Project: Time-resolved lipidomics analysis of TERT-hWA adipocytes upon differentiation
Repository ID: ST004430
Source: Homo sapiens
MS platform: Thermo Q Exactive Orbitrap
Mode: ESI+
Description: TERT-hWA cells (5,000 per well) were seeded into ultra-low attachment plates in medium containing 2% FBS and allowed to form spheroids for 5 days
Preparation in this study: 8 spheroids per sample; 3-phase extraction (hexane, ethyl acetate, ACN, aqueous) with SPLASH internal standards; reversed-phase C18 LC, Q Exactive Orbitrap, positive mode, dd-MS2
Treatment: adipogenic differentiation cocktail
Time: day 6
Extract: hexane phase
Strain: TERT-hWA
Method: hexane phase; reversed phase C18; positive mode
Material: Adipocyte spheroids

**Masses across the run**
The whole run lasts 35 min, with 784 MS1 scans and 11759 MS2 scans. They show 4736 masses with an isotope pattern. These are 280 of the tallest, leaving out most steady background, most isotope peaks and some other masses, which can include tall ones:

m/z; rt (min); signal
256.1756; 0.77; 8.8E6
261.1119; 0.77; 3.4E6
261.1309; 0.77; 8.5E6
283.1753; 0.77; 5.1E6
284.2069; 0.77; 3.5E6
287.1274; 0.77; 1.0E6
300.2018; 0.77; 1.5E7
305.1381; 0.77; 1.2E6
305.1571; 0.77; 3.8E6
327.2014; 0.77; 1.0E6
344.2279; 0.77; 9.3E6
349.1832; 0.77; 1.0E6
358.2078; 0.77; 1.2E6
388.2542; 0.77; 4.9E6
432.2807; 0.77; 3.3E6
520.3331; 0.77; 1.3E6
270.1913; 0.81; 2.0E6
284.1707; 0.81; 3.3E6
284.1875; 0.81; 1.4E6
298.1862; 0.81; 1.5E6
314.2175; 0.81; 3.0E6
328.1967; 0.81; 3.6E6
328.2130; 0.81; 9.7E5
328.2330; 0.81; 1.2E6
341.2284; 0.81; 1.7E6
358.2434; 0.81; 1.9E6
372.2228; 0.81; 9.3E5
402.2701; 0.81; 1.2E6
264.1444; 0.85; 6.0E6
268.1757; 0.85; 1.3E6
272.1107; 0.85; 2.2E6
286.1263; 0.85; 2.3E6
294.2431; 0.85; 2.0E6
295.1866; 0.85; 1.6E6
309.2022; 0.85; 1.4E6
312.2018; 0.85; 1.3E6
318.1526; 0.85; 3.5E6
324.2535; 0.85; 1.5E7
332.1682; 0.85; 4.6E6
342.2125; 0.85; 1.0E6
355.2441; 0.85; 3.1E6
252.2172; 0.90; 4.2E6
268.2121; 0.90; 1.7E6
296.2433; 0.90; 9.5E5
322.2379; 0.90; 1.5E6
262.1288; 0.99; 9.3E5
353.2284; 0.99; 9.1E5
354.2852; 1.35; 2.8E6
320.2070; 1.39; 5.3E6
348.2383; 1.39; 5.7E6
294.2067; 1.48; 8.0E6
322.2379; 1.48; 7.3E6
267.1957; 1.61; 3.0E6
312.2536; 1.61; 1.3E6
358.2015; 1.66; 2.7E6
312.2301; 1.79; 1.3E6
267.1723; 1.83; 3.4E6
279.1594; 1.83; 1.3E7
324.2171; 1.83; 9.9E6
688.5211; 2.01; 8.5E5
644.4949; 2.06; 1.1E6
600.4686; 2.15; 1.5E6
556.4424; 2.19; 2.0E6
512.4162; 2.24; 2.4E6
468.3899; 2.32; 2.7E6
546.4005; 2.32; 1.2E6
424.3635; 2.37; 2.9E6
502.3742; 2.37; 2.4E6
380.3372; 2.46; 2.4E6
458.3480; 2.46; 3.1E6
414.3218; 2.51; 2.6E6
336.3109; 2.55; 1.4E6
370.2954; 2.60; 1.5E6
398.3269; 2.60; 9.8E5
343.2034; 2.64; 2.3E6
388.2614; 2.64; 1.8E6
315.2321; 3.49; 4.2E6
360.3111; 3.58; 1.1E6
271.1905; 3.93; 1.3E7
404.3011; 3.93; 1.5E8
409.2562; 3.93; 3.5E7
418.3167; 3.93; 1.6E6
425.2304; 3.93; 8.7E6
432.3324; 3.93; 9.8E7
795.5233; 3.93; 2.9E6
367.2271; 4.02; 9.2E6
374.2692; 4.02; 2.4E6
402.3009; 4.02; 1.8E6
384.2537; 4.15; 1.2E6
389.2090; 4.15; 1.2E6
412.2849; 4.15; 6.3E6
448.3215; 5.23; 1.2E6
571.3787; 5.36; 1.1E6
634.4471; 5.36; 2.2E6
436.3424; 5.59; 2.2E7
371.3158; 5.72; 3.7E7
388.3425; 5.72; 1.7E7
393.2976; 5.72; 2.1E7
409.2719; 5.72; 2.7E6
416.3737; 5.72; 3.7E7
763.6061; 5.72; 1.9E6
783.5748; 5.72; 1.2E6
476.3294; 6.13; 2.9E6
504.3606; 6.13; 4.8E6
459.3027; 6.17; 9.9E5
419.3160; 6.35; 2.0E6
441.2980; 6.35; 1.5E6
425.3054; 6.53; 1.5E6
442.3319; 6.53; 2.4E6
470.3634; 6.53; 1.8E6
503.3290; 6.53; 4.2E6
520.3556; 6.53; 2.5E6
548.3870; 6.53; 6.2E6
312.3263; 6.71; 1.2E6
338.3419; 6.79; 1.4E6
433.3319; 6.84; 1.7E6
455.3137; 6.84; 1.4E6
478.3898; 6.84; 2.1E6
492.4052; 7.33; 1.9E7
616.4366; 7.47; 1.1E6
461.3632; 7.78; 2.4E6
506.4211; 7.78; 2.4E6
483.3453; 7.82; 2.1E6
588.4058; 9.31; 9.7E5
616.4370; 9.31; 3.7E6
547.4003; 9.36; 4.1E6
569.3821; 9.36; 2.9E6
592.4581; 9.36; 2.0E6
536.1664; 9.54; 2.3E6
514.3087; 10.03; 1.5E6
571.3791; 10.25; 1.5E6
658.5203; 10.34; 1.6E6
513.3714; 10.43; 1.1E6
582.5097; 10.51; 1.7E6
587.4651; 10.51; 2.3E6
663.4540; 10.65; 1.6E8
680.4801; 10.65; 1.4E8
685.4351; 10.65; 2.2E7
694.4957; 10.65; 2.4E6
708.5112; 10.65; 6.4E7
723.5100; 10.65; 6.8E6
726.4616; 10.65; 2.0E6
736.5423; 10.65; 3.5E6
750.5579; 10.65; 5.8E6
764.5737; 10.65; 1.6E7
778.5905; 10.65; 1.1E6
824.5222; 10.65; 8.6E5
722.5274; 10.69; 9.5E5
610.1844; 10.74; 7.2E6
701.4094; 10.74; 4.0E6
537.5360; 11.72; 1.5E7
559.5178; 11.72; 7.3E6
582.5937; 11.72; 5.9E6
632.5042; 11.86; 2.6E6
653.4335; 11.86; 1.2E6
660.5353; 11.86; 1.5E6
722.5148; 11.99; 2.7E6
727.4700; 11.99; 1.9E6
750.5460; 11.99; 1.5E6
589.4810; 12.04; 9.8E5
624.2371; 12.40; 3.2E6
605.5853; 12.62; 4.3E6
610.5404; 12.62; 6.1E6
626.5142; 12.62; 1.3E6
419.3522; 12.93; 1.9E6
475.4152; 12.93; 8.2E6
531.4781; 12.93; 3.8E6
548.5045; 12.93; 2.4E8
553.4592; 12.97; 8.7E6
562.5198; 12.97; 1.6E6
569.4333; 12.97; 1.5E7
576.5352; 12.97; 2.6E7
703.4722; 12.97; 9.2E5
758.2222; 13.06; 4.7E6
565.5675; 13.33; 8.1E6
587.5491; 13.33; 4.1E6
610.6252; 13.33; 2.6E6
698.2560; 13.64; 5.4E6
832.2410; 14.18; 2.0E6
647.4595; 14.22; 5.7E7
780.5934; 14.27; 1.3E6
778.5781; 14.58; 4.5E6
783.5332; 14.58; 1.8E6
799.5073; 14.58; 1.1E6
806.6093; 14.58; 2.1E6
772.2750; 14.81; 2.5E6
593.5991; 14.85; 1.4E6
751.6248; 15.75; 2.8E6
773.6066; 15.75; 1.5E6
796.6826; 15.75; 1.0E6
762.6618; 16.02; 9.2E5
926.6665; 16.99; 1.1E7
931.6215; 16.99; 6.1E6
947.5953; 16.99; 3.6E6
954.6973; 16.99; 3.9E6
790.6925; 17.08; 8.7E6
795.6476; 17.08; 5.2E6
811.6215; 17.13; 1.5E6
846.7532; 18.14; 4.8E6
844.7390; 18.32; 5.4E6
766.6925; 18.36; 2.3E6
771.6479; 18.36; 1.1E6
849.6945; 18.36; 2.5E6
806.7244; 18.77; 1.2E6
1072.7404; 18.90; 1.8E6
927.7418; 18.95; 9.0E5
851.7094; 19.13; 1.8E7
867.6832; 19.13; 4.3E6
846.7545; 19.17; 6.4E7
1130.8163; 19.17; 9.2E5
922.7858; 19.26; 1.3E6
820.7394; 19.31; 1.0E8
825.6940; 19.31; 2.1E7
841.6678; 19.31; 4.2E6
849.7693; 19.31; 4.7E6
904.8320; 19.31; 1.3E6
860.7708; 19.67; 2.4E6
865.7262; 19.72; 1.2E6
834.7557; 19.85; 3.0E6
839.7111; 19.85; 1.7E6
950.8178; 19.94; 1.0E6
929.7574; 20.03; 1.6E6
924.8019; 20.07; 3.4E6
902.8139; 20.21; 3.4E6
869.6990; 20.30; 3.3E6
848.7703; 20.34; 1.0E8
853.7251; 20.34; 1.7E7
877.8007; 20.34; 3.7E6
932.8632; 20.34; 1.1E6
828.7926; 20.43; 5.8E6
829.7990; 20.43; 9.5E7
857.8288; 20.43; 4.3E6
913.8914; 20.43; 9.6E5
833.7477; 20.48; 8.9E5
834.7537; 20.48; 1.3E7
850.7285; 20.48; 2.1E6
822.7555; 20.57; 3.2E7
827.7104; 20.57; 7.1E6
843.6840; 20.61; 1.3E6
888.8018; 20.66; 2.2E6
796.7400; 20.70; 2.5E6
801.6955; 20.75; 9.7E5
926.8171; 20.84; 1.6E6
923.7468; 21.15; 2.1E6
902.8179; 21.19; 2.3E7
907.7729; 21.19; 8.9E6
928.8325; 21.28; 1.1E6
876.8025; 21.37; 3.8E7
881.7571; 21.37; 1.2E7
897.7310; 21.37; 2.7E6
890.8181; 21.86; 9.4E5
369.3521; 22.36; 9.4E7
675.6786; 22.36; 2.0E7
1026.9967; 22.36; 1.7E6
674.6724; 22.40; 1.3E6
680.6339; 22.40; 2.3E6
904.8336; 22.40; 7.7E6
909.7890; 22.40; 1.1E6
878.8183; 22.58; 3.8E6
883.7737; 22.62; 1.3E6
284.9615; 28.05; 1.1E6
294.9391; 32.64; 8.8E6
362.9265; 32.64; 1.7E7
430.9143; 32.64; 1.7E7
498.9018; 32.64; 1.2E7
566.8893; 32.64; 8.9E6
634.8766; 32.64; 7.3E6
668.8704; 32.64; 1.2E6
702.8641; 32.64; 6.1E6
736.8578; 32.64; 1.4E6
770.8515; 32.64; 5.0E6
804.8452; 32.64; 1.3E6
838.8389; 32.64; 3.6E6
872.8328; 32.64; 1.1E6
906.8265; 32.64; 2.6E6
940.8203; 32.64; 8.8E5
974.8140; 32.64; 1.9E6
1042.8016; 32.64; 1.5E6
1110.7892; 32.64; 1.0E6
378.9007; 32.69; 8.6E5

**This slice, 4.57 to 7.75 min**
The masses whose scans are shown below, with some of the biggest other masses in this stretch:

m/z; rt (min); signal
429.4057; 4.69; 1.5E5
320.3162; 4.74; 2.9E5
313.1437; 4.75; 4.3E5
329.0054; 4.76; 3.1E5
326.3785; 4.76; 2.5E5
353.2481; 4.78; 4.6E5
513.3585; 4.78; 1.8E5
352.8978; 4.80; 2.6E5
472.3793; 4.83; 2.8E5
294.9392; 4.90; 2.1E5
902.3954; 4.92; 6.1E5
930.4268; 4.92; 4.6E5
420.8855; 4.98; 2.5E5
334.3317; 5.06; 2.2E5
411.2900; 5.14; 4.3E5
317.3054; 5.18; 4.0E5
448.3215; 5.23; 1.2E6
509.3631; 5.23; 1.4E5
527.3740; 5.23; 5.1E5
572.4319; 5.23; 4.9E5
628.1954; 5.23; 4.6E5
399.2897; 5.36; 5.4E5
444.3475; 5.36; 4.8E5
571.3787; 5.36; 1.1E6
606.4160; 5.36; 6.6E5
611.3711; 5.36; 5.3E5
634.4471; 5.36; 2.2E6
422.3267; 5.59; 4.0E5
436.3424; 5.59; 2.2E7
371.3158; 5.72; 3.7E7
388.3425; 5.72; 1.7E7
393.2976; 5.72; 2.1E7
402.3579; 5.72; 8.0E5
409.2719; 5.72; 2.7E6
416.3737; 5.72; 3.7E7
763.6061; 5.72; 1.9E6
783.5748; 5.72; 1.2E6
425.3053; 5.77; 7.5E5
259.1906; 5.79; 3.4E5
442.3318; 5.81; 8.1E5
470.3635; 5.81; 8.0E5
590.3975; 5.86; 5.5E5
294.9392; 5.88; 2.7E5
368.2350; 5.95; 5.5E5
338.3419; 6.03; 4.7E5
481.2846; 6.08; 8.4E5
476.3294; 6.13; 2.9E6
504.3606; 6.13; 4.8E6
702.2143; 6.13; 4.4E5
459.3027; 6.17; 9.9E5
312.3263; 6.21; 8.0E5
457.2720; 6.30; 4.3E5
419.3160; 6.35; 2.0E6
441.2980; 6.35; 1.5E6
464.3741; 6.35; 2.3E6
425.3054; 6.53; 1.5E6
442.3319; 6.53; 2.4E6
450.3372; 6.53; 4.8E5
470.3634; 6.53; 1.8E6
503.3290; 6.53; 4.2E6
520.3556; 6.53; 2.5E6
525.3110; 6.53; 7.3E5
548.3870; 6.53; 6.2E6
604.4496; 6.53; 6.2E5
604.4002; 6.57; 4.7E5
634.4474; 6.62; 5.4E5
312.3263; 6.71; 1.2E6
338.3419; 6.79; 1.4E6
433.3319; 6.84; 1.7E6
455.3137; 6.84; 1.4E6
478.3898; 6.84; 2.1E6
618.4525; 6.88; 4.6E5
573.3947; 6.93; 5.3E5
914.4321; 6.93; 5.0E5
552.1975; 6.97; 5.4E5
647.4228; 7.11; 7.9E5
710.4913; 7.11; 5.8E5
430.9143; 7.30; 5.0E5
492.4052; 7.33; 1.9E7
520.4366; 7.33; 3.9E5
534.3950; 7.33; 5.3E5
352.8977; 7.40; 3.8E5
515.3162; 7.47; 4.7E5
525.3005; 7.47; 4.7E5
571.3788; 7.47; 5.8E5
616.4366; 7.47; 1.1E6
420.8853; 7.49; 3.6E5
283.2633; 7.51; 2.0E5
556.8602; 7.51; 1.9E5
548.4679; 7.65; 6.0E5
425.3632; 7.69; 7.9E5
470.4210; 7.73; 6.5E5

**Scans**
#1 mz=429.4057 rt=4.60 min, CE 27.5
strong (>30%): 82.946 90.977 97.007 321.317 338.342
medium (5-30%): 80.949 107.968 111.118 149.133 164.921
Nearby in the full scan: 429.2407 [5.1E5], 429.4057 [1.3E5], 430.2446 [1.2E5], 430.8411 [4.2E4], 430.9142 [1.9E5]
Small ions: 149.133 C11H17+, 111.118 C8H15+. The spectrum may be mixed.

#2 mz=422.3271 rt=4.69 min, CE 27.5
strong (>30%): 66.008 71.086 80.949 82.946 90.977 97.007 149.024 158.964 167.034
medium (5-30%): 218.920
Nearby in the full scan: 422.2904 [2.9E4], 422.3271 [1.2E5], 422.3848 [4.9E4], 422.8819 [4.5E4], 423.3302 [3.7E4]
The ion is C25H44NO4+. Some main peaks are unassigned, so the spectrum may be mixed. The spectrum may be mixed.

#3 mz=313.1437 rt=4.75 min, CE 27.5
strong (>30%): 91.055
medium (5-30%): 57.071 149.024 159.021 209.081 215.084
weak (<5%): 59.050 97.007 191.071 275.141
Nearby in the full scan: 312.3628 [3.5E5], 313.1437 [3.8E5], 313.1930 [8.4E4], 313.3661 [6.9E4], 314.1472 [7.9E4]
Likely Benzyl butyl phthalate, CCCCOC(=O)c1ccccc1C(=O)OCc1ccccc1 or a close isomer (C19H20O4, [M+H]+). (p = 0.83). Likely class: Benzene and substituted derivatives.
Peak formulas, by exact mass: 209.081: C11H13O4+; 191.071: C11H11O3+; 149.024: C8H5O3+; 91.055: C7H7+; 57.071: C4H9+

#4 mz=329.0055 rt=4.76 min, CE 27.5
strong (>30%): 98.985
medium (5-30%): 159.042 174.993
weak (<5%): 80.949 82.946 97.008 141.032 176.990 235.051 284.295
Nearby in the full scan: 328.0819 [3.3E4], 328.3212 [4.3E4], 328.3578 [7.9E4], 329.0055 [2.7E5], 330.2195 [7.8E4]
Best ion formula, uncertain: C9H19Cl3O4P+. The selected precursor is its M+2 isotope peak.

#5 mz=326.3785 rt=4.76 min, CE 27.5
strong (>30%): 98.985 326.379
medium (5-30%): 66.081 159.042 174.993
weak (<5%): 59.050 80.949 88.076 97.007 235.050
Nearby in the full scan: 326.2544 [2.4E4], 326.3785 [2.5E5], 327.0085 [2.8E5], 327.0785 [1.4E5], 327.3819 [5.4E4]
Best ion formula, uncertain: C22H48N+. This spectrum alone may not be enough to confirm it.

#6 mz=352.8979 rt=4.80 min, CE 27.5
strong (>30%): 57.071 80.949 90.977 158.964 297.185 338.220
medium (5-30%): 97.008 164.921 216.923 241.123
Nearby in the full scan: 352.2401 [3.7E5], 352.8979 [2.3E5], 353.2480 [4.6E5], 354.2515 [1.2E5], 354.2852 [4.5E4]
Reads as inorganic or metal-containing ion. A better scan would help confirm this. (p = 0.78) The spectrum may be mixed.

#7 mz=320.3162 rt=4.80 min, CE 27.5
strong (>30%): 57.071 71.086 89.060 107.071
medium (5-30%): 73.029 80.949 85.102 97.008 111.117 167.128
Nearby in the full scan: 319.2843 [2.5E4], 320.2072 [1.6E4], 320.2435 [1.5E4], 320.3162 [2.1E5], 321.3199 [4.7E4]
Tentatively 2-(2-tetradecoxyethoxy)ethanol, CCCCCCCCCCCCCCOCCOCCO or a related isomer (C18H38O3, [M+NH4]+). (p = 0.55).
Peak formulas, by exact mass: 111.117: C8H15+; 107.071: C4H11O3+; 85.102: C6H13+; 73.029: C3H5O2+; 71.086: C5H11+; 57.071: C4H9+

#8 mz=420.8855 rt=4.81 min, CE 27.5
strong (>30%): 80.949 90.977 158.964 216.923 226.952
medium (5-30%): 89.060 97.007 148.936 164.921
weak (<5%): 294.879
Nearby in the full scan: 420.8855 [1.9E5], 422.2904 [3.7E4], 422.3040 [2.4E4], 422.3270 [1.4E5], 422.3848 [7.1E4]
Reads as inorganic or metal-containing ion. (p = 0.80)

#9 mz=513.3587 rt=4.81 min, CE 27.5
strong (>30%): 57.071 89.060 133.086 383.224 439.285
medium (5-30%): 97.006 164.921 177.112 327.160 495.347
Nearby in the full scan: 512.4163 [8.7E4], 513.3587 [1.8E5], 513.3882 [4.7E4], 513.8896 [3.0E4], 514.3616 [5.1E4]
C32H49O5+; most likely C32H48O5 as [M+H]+. No structure assigned. (p = 0.81).
Peak formulas, by exact mass: 439.285: C28H39O4+ (loss of C4H10O); 383.224: C24H31O4+; 327.160: C20H23O4+; 57.071: C4H9+

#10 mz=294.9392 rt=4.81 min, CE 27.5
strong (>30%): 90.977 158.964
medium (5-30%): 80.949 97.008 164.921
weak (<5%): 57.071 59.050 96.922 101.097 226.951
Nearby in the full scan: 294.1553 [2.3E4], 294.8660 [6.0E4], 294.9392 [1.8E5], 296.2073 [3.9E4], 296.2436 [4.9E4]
Reads as salt cluster ion. (p = 0.80)

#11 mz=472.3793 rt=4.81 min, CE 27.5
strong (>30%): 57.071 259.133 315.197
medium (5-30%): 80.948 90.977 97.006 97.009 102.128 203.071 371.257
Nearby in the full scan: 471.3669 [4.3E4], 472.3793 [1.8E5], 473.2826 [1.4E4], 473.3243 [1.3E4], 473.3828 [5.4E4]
Best ion formula, uncertain: C30H50NO3+. (p = 0.64).
Peak formulas, by exact mass: 315.197: C20H27O3+; 259.133: C16H19O3+; 203.071: C12H11O3+; 102.128: C6H16N+; 57.071: C4H9+

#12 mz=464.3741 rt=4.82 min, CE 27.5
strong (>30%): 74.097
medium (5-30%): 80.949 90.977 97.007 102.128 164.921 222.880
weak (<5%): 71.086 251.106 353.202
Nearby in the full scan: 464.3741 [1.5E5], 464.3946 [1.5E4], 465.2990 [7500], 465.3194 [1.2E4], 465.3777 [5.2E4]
Best ion formula, uncertain: C28H50NO4+. A better scan would help confirm this. (p = 0.73).
Peak formulas, by exact mass: 102.128: C6H16N+; 74.097: C4H12N+; 71.086: C5H11+

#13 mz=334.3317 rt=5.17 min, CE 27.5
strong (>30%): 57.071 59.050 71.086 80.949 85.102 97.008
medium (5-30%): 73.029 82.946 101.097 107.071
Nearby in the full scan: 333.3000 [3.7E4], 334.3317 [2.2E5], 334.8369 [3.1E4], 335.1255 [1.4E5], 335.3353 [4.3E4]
The ion is C19H44NO3+. Another ion of the same compound would help confirm this. (p = 0.97).
Peak formulas, by exact mass: 107.071: C4H11O3+; 101.097: C6H13O+; 85.102: C6H13+; 73.029: C3H5O2+; 71.086: C5H11+; 59.050: C3H7O+; 57.071: C4H9+

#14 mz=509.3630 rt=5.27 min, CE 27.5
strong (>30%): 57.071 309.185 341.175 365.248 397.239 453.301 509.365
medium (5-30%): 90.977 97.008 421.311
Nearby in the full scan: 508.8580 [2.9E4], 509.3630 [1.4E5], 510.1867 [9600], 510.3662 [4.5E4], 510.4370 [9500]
Best ion formula, uncertain: C33H49O4+. (p = 0.73).
Peak formulas, by exact mass: 509.365: C33H49O4+ precursor; 453.301: C29H41O4+ (loss of C4H8); 421.311: C29H41O2+ (loss of C4H8O2); 397.239: C25H33O4+; 365.248: C25H33O2+; 57.071: C4H9+

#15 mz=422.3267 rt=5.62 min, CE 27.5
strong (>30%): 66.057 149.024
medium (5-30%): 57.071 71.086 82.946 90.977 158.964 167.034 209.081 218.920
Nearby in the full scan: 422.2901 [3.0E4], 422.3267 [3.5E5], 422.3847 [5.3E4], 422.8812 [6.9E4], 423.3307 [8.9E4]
The ion is C25H44NO4+. (p = 0.96). Likely class: Benzene and substituted derivatives.
Peak formulas, by exact mass: 209.081: C11H13O4+; 167.034: C8H7O4+; 149.024: C8H5O3+; 71.086: C5H11+; 57.071: C4H9+
Structure candidates for C25H40O4 [M+NH4]+, most likely first: 3-O-nonyl 1-O-octyl benzene-1,3-dicarboxylate, CCCCCCCCCOC(=O)c1cccc(C(=O)OCCCCCCCC)c1: 0.04; 1-O-propyl 3-O-tetradecyl benzene-1,3-dicarboxylate, CCCCCCCCCCCCCCOC(=O)c1cccc(C(=O)OCCC)c1: 0.04; 1-O-propyl 4-O-tetradecyl benzene-1,4-dicarboxylate, CCCCCCCCCCCCCCOC(=O)c1ccc(C(=O)OCCC)cc1: 0.04; something else: 0.88

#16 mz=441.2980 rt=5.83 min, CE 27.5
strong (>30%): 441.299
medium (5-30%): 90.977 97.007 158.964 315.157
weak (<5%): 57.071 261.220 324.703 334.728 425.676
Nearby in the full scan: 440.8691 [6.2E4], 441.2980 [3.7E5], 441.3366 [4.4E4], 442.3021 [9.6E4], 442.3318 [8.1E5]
Likely Diisononyl phthalate, CC(C)CCCCCCOC(=O)c1ccccc1C(=O)OCCCCCCC(C)C or a close isomer (C26H42O4, [M+Na]+).

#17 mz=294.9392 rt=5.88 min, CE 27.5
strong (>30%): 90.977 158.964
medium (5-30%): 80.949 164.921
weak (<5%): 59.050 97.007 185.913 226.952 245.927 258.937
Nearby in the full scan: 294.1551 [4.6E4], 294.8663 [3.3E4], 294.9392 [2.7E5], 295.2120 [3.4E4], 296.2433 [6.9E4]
Reads as salt cluster ion. (p = 0.80)

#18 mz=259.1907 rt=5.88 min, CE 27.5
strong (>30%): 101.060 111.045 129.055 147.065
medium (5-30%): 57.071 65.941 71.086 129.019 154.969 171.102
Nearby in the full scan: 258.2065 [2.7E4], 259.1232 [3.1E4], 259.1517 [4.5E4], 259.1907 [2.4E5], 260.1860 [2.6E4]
C14H27O4+; most likely C14H26O4 as [M+H]+. No structure assigned. (p = 0.98). Likely class: Fatty Acyls.
Peak formulas, by exact mass: 171.102: C9H15O3+ (loss of C5H12O); 147.065: C6H11O4+; 129.055: C6H9O3+; 111.045: C6H7O2+; 101.060: C5H9O2+; 71.086: C5H11+; 57.071: C4H9+

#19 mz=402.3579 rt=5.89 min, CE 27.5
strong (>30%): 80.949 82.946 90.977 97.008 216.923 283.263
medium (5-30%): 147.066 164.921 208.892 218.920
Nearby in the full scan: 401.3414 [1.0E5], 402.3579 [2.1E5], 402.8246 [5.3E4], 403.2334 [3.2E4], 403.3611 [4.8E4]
Best ion formula, uncertain: C23H48NO4+. A better scan would help confirm this. Some main peaks are unassigned, so the spectrum may be mixed.

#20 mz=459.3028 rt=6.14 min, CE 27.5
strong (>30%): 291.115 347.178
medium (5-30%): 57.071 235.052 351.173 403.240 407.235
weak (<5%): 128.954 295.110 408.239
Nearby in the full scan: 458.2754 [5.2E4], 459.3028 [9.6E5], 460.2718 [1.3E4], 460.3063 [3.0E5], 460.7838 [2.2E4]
[M+H]+ of C28H43O3P; best candidate, uncertain: bis(2,4-ditert-butylphenyl) hydrogen phosphite, CC(C)(C)c1ccc(OP(O)Oc2ccc(C(C)(C)C)cc2C(C)(C)C)c(C(C)(C)C)c1. (p = 0.60).
Peak formulas, by exact mass: 403.240: C24H36O3P+ (loss of C4H8); 347.178: C20H28O3P+; 291.115: C16H20O3P+; 235.052: C12H12O3P+; 57.071: C4H9+
Structure candidates for C28H43O3P [M+H]+, most likely first: bis(2,4-ditert-butylphenyl) hydrogen phosphite, CC(C)(C)c1ccc(OP(O)Oc2ccc(C(C)(C)C)cc2C(C)(C)C)c(C(C)(C)C)c1: 0.60; something else: 0.40

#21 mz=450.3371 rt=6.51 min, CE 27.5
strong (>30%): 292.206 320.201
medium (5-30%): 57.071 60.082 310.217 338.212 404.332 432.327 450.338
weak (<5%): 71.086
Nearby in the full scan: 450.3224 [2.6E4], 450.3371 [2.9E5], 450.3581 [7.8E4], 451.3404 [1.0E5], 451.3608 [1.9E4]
Ion C30H44NO2+; neutral C30H43NO2, RDBE 10; structure open.
Peak formulas, by exact mass: 450.338: C30H44NO2+ precursor; 432.327: C30H42NO+ (loss of H2O); 404.332: C29H42N+ (loss of CH2O2); 338.212: C22H28NO2+; 320.201: C22H26NO+; 310.217: C21H28NO+; 292.206: C21H26N+; 60.082: C3H10N+; 57.071: C4H9+

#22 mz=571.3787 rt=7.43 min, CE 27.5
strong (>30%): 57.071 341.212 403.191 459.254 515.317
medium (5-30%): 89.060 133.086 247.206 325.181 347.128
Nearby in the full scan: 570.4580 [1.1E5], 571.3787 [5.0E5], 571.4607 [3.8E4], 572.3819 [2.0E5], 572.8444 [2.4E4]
Losses from the precursor: C4H8 to 515.317. Small ions: 133.086 C6H13O3+, 89.060 C4H9O2+.

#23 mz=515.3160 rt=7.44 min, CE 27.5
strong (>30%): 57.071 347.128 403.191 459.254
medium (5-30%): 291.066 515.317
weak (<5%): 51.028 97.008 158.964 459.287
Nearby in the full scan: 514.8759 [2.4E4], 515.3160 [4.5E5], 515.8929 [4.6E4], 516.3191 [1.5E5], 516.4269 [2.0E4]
Best ion formula, uncertain: C34H43O4+. (p = 0.57).
Peak formulas, by exact mass: 515.317: C34H43O4+ precursor; 459.254: C30H35O4+ (loss of C4H8); 403.191: C26H27O4+; 347.128: C22H19O4+; 291.066: C18H11O4+; 57.071: C4H9+

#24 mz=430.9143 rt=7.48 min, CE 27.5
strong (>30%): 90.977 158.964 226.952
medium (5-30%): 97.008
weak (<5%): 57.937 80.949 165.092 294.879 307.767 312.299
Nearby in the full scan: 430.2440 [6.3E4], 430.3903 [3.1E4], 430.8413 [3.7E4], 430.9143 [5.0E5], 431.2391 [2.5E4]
Reads as salt cluster ion. (p = 0.84)

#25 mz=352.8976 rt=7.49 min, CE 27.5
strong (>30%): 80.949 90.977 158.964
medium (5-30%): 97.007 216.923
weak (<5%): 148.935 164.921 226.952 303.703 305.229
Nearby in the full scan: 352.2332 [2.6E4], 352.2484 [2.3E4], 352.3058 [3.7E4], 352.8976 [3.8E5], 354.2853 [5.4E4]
Reads as inorganic or metal-containing ion. (p = 0.80)

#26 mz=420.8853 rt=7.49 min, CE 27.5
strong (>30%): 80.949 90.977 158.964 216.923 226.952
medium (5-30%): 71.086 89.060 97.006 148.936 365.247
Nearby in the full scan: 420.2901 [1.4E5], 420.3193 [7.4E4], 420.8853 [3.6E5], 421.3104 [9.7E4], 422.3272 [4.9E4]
Reads as inorganic or metal-containing ion. (p = 0.80)

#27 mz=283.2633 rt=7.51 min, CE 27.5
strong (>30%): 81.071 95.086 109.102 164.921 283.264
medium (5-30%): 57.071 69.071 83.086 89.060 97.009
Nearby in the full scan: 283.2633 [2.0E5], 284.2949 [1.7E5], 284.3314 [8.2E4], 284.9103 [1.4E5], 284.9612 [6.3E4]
C18H35O2+; most likely C18H34O2 as [M+H]+. No structure assigned. (p = 0.90).
Peak formulas, by exact mass: 283.264: C18H35O2+ precursor; 109.102: C8H13+; 95.086: C7H11+; 83.086: C6H11+; 81.071: C6H9+; 69.071: C5H9+; 57.071: C4H9+

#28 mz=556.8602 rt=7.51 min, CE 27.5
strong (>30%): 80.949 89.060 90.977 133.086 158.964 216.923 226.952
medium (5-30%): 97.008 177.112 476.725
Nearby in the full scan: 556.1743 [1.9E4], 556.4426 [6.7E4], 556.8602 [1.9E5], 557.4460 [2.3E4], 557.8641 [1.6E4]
Reads as inorganic or metal-containing ion. (p = 0.80)

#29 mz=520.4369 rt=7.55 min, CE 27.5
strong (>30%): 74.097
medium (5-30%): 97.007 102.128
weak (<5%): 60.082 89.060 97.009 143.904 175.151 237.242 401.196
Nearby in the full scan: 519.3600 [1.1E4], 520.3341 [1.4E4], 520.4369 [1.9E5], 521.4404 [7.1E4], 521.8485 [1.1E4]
Formula candidates: C32H58NO4+, score 0.84. If C32H58NO4+: fragment formulas: 102.128 C6H16N+, 74.097 C4H12N+.

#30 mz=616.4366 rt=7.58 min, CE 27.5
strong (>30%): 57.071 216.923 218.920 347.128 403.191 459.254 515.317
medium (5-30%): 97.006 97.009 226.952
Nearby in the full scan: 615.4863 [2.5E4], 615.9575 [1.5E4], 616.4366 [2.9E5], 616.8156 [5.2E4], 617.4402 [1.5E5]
No confident match or formula.

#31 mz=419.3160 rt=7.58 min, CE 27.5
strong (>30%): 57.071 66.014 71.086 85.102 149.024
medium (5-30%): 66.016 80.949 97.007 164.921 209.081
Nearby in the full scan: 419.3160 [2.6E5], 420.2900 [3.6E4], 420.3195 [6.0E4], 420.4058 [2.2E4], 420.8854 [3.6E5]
This mass peaks at the same time as that of scan 16, and together they fit one molecule, C26H42O4, as [M+Na]+ there and [M+H]+ here. Without that clue: Formula candidates: C26H43O4+, score 0.65. Top candidate: [M+H]+ of C26H42O4. If C26H43O4+: assigned product ions: 209.081 C11H13O4+, 149.024 C8H5O3+, 85.102 C6H13+, 71.086 C5H11+, 57.071 C4H9+.

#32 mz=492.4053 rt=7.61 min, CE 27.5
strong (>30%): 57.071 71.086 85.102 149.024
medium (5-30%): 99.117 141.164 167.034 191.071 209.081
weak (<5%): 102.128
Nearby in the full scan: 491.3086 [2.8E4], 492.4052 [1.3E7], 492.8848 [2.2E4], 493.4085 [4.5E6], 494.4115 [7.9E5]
C30H54NO4+; most likely C30H50O4 as [M+NH4]+. No structure assigned. (p = 0.72). Likely class: Benzene and substituted derivatives.
Peak formulas, by exact mass: 209.081: C11H13O4+; 191.071: C11H11O3+; 167.034: C8H7O4+; 149.024: C8H5O3+; 141.164: C10H21+; 99.117: C7H15+; 85.102: C6H13+; 71.086: C5H11+; 57.071: C4H9+

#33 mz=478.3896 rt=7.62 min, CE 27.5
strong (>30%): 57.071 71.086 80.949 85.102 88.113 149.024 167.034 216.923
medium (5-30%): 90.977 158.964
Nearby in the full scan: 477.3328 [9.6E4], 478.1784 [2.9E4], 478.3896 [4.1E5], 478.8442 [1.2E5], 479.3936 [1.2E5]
Best ion formula, uncertain: C29H52NO4+. (p = 0.72).
Peak formulas, by exact mass: 167.034: C8H7O4+; 149.024: C8H5O3+; 85.102: C6H13+; 71.086: C5H11+; 57.071: C4H9+

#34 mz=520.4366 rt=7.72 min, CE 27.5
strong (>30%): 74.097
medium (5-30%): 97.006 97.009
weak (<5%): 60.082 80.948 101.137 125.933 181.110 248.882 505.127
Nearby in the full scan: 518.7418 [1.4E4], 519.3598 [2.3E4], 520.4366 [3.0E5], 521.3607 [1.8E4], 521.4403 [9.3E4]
Small ions: 74.097 C4H12N+. Formula candidates: C32H58NO4+, score 0.36.

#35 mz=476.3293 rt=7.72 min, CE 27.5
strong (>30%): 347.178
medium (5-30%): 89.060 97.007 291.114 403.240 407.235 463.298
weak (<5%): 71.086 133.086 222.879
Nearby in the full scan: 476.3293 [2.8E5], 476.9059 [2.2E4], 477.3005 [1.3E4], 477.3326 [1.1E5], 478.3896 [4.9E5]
This mass peaks at the same time as that of scan 20, and the two masses fit one molecule, C28H43O3P, as [M+H]+ there and [M+NH4]+ here. So this ion is probably C28H47NO3P+.
Peak formulas, by exact mass: 403.240: C24H36O3P+ (loss of C4H11N); 347.178: C20H28O3P+; 71.086: C5H11+

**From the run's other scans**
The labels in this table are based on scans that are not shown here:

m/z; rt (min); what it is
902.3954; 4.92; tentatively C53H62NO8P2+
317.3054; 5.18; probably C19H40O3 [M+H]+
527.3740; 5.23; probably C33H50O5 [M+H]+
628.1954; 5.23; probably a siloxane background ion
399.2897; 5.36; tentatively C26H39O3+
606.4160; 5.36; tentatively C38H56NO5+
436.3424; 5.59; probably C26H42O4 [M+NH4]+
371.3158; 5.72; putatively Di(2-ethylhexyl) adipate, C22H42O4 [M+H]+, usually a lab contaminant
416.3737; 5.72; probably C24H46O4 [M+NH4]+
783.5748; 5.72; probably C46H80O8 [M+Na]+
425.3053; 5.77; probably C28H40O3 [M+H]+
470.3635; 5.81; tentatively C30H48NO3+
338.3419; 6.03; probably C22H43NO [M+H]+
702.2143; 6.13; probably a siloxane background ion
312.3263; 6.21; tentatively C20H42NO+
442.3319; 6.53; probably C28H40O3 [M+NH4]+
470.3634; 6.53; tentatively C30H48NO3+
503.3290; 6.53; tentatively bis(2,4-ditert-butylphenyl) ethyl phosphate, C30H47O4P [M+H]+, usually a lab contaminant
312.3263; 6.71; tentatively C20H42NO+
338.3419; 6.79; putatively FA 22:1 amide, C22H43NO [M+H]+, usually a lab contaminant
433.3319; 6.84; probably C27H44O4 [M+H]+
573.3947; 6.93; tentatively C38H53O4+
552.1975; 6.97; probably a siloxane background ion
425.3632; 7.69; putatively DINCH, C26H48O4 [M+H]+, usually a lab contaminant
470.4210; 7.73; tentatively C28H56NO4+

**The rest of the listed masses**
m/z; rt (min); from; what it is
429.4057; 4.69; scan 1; unassigned
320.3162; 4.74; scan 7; tentatively 2-(2-tetradecoxyethoxy)ethanol or an isomer, C18H38O3 [M+NH4]+, usually a lab contaminant
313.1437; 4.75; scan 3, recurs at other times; likely Benzyl butyl phthalate or an isomer, C19H20O4 [M+H]+, usually a lab contaminant (perhaps background, or a peak's tail)
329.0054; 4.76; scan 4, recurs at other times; perhaps an isotope peak of C9H19Cl3O4P+ (perhaps background, or a peak's tail)
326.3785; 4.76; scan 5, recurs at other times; tentatively C22H48N+ (perhaps background, or a peak's tail)
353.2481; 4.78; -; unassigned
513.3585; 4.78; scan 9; probably C32H48O5 [M+H]+
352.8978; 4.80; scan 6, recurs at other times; probably an inorganic or metal-containing ion (perhaps background, or a peak's tail)
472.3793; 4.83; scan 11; tentatively C30H50NO3+
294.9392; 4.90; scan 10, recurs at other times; probably a salt cluster ion (perhaps background, or a peak's tail)
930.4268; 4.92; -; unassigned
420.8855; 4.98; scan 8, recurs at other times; probably an inorganic or metal-containing ion (perhaps background, or a peak's tail)
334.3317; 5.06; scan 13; probably C19H44NO3+
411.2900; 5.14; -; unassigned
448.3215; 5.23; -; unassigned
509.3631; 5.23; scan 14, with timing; probably [M+H-H2O]+ of the molecule that gives 527.3740 (C33H50O5)
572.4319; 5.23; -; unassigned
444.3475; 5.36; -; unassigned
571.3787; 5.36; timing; probably [M+H-H2O]+ of the molecule that gives 606.4160 (tentatively C38H52O5)
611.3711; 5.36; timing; probably [M+Na]+ of the molecule that gives 606.4160 (tentatively C38H52O5)
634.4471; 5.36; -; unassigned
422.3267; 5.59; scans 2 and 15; probably C25H44NO4+ (the spectrum may be mixed)
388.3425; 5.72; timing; probably [M+NH4]+ of the molecule that gives 371.3158 (putatively Di(2-ethylhexyl) adipate), usually a lab contaminant
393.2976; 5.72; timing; probably [M+Na]+ of the molecule that gives 371.3158 (putatively Di(2-ethylhexyl) adipate), usually a lab contaminant
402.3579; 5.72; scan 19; tentatively C23H48NO4+ (the spectrum may be mixed)
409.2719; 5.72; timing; probably [M+K]+ of the molecule that gives 371.3158 (putatively Di(2-ethylhexyl) adipate), usually a lab contaminant
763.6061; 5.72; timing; probably [2M+Na]+ of the molecule that gives 371.3158 (putatively Di(2-ethylhexyl) adipate), usually a lab contaminant
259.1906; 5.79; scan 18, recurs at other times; probably C14H26O4 [M+H]+ (perhaps background, or a peak's tail)
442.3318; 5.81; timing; probably [M+NH4]+ of the molecule that gives 425.3053 (C28H40O3)
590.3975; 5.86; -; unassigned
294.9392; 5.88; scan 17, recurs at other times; probably a salt cluster ion (perhaps background, or a peak's tail)
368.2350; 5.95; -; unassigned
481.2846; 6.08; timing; probably [M+Na]+ of the molecule that gives 459.3027 (C28H43O3P), usually a lab contaminant
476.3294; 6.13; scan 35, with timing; probably [M+NH4]+ of the molecule that gives 459.3027 (C28H43O3P), usually a lab contaminant
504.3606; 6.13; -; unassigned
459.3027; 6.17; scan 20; tentatively bis(2,4-ditert-butylphenyl) hydrogen phosphite, C28H43O3P [M+H]+, usually a lab contaminant
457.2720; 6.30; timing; probably [M+K]+ of the molecule that gives 441.2980 (likely Diisononyl phthalate or an isomer), usually a lab contaminant
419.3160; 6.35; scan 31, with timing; probably [M+H]+ of the molecule that gives 441.2980 (likely Diisononyl phthalate or an isomer), usually a lab contaminant
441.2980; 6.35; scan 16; likely Diisononyl phthalate or an isomer, C26H42O4 [M+Na]+, usually a lab contaminant
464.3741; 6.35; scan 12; tentatively C28H50NO4+
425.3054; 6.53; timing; probably [M+H]+ of the molecule that gives 442.3319 (C28H40O3)
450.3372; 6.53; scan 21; C30H44NO2+
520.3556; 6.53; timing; probably [M+NH4]+ of the molecule that gives 503.3290 (tentatively bis(2,4-ditert-butylphenyl) ethyl phosphate), usually a lab contaminant
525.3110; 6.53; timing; probably [M+Na]+ of the molecule that gives 503.3290 (tentatively bis(2,4-ditert-butylphenyl) ethyl phosphate), usually a lab contaminant
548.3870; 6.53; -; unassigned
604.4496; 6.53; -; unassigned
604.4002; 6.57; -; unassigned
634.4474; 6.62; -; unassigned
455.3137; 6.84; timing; probably [M+Na]+ of the molecule that gives 433.3319 (C27H44O4)
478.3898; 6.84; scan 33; tentatively C29H52NO4+
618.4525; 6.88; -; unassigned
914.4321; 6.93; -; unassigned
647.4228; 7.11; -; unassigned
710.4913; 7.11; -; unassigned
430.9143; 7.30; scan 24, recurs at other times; probably a salt cluster ion (perhaps background, or a peak's tail)
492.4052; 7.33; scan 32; probably C30H50O4 [M+NH4]+
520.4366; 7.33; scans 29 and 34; unassigned
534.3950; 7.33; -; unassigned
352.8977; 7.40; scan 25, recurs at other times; probably an inorganic or metal-containing ion (perhaps background, or a peak's tail)
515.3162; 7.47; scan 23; tentatively C34H43O4+
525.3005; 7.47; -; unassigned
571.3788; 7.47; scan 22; unassigned
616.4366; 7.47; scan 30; unassigned
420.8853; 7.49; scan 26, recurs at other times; probably an inorganic or metal-containing ion (perhaps background, or a peak's tail)
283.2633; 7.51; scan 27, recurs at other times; probably C18H34O2 [M+H]+ (perhaps background, or a peak's tail)
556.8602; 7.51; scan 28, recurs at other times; probably an inorganic or metal-containing ion (perhaps background, or a peak's tail)
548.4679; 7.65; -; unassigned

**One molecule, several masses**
- At 5.23 min, 2 masses probably come from one molecule, C33H50O5: 527.3740 [M+H]+ and 509.3631 [M+H-H2O]+.
- At 5.36 min, 3 masses probably come from one molecule, C38H52O5: 606.4160 [M+NH4]+, 611.3711 [M+Na]+ and 571.3787 [M+H-H2O]+.
- At 5.72 min, 5 masses probably come from one molecule, putatively Di(2-ethylhexyl) adipate (C22H42O4), usually a lab contaminant: 371.3158 [M+H]+, 393.2976 [M+Na]+, 388.3425 [M+NH4]+, 409.2719 [M+K]+ and 763.6061 [2M+Na]+.
- At 5.77 min, 2 masses probably come from one molecule, C28H40O3: 425.3053 [M+H]+ and 442.3318 [M+NH4]+.
- At 6.17 min, 3 masses probably come from one molecule, tentatively bis(2,4-ditert-butylphenyl) hydrogen phosphite (C28H43O3P), usually a lab contaminant: 459.3027 [M+H]+, 481.2846 [M+Na]+ and 476.3294 [M+NH4]+.
- At 6.35 min, 3 masses probably come from one molecule, likely Diisononyl phthalate or an isomer (C26H42O4), usually a lab contaminant: 441.2980 [M+Na]+, 419.3160 [M+H]+ and 457.2720 [M+K]+.
- At 6.53 min, 3 masses probably come from one molecule, tentatively bis(2,4-ditert-butylphenyl) ethyl phosphate (C30H47O4P), usually a lab contaminant: 503.3290 [M+H]+, 525.3110 [M+Na]+ and 520.3556 [M+NH4]+.
- At 6.53 min, 2 masses probably come from one molecule, C28H40O3: 442.3319 [M+NH4]+ and 425.3054 [M+H]+.
- At 6.84 min, 2 masses probably come from one molecule, C27H44O4: 433.3319 [M+H]+ and 455.3137 [M+Na]+.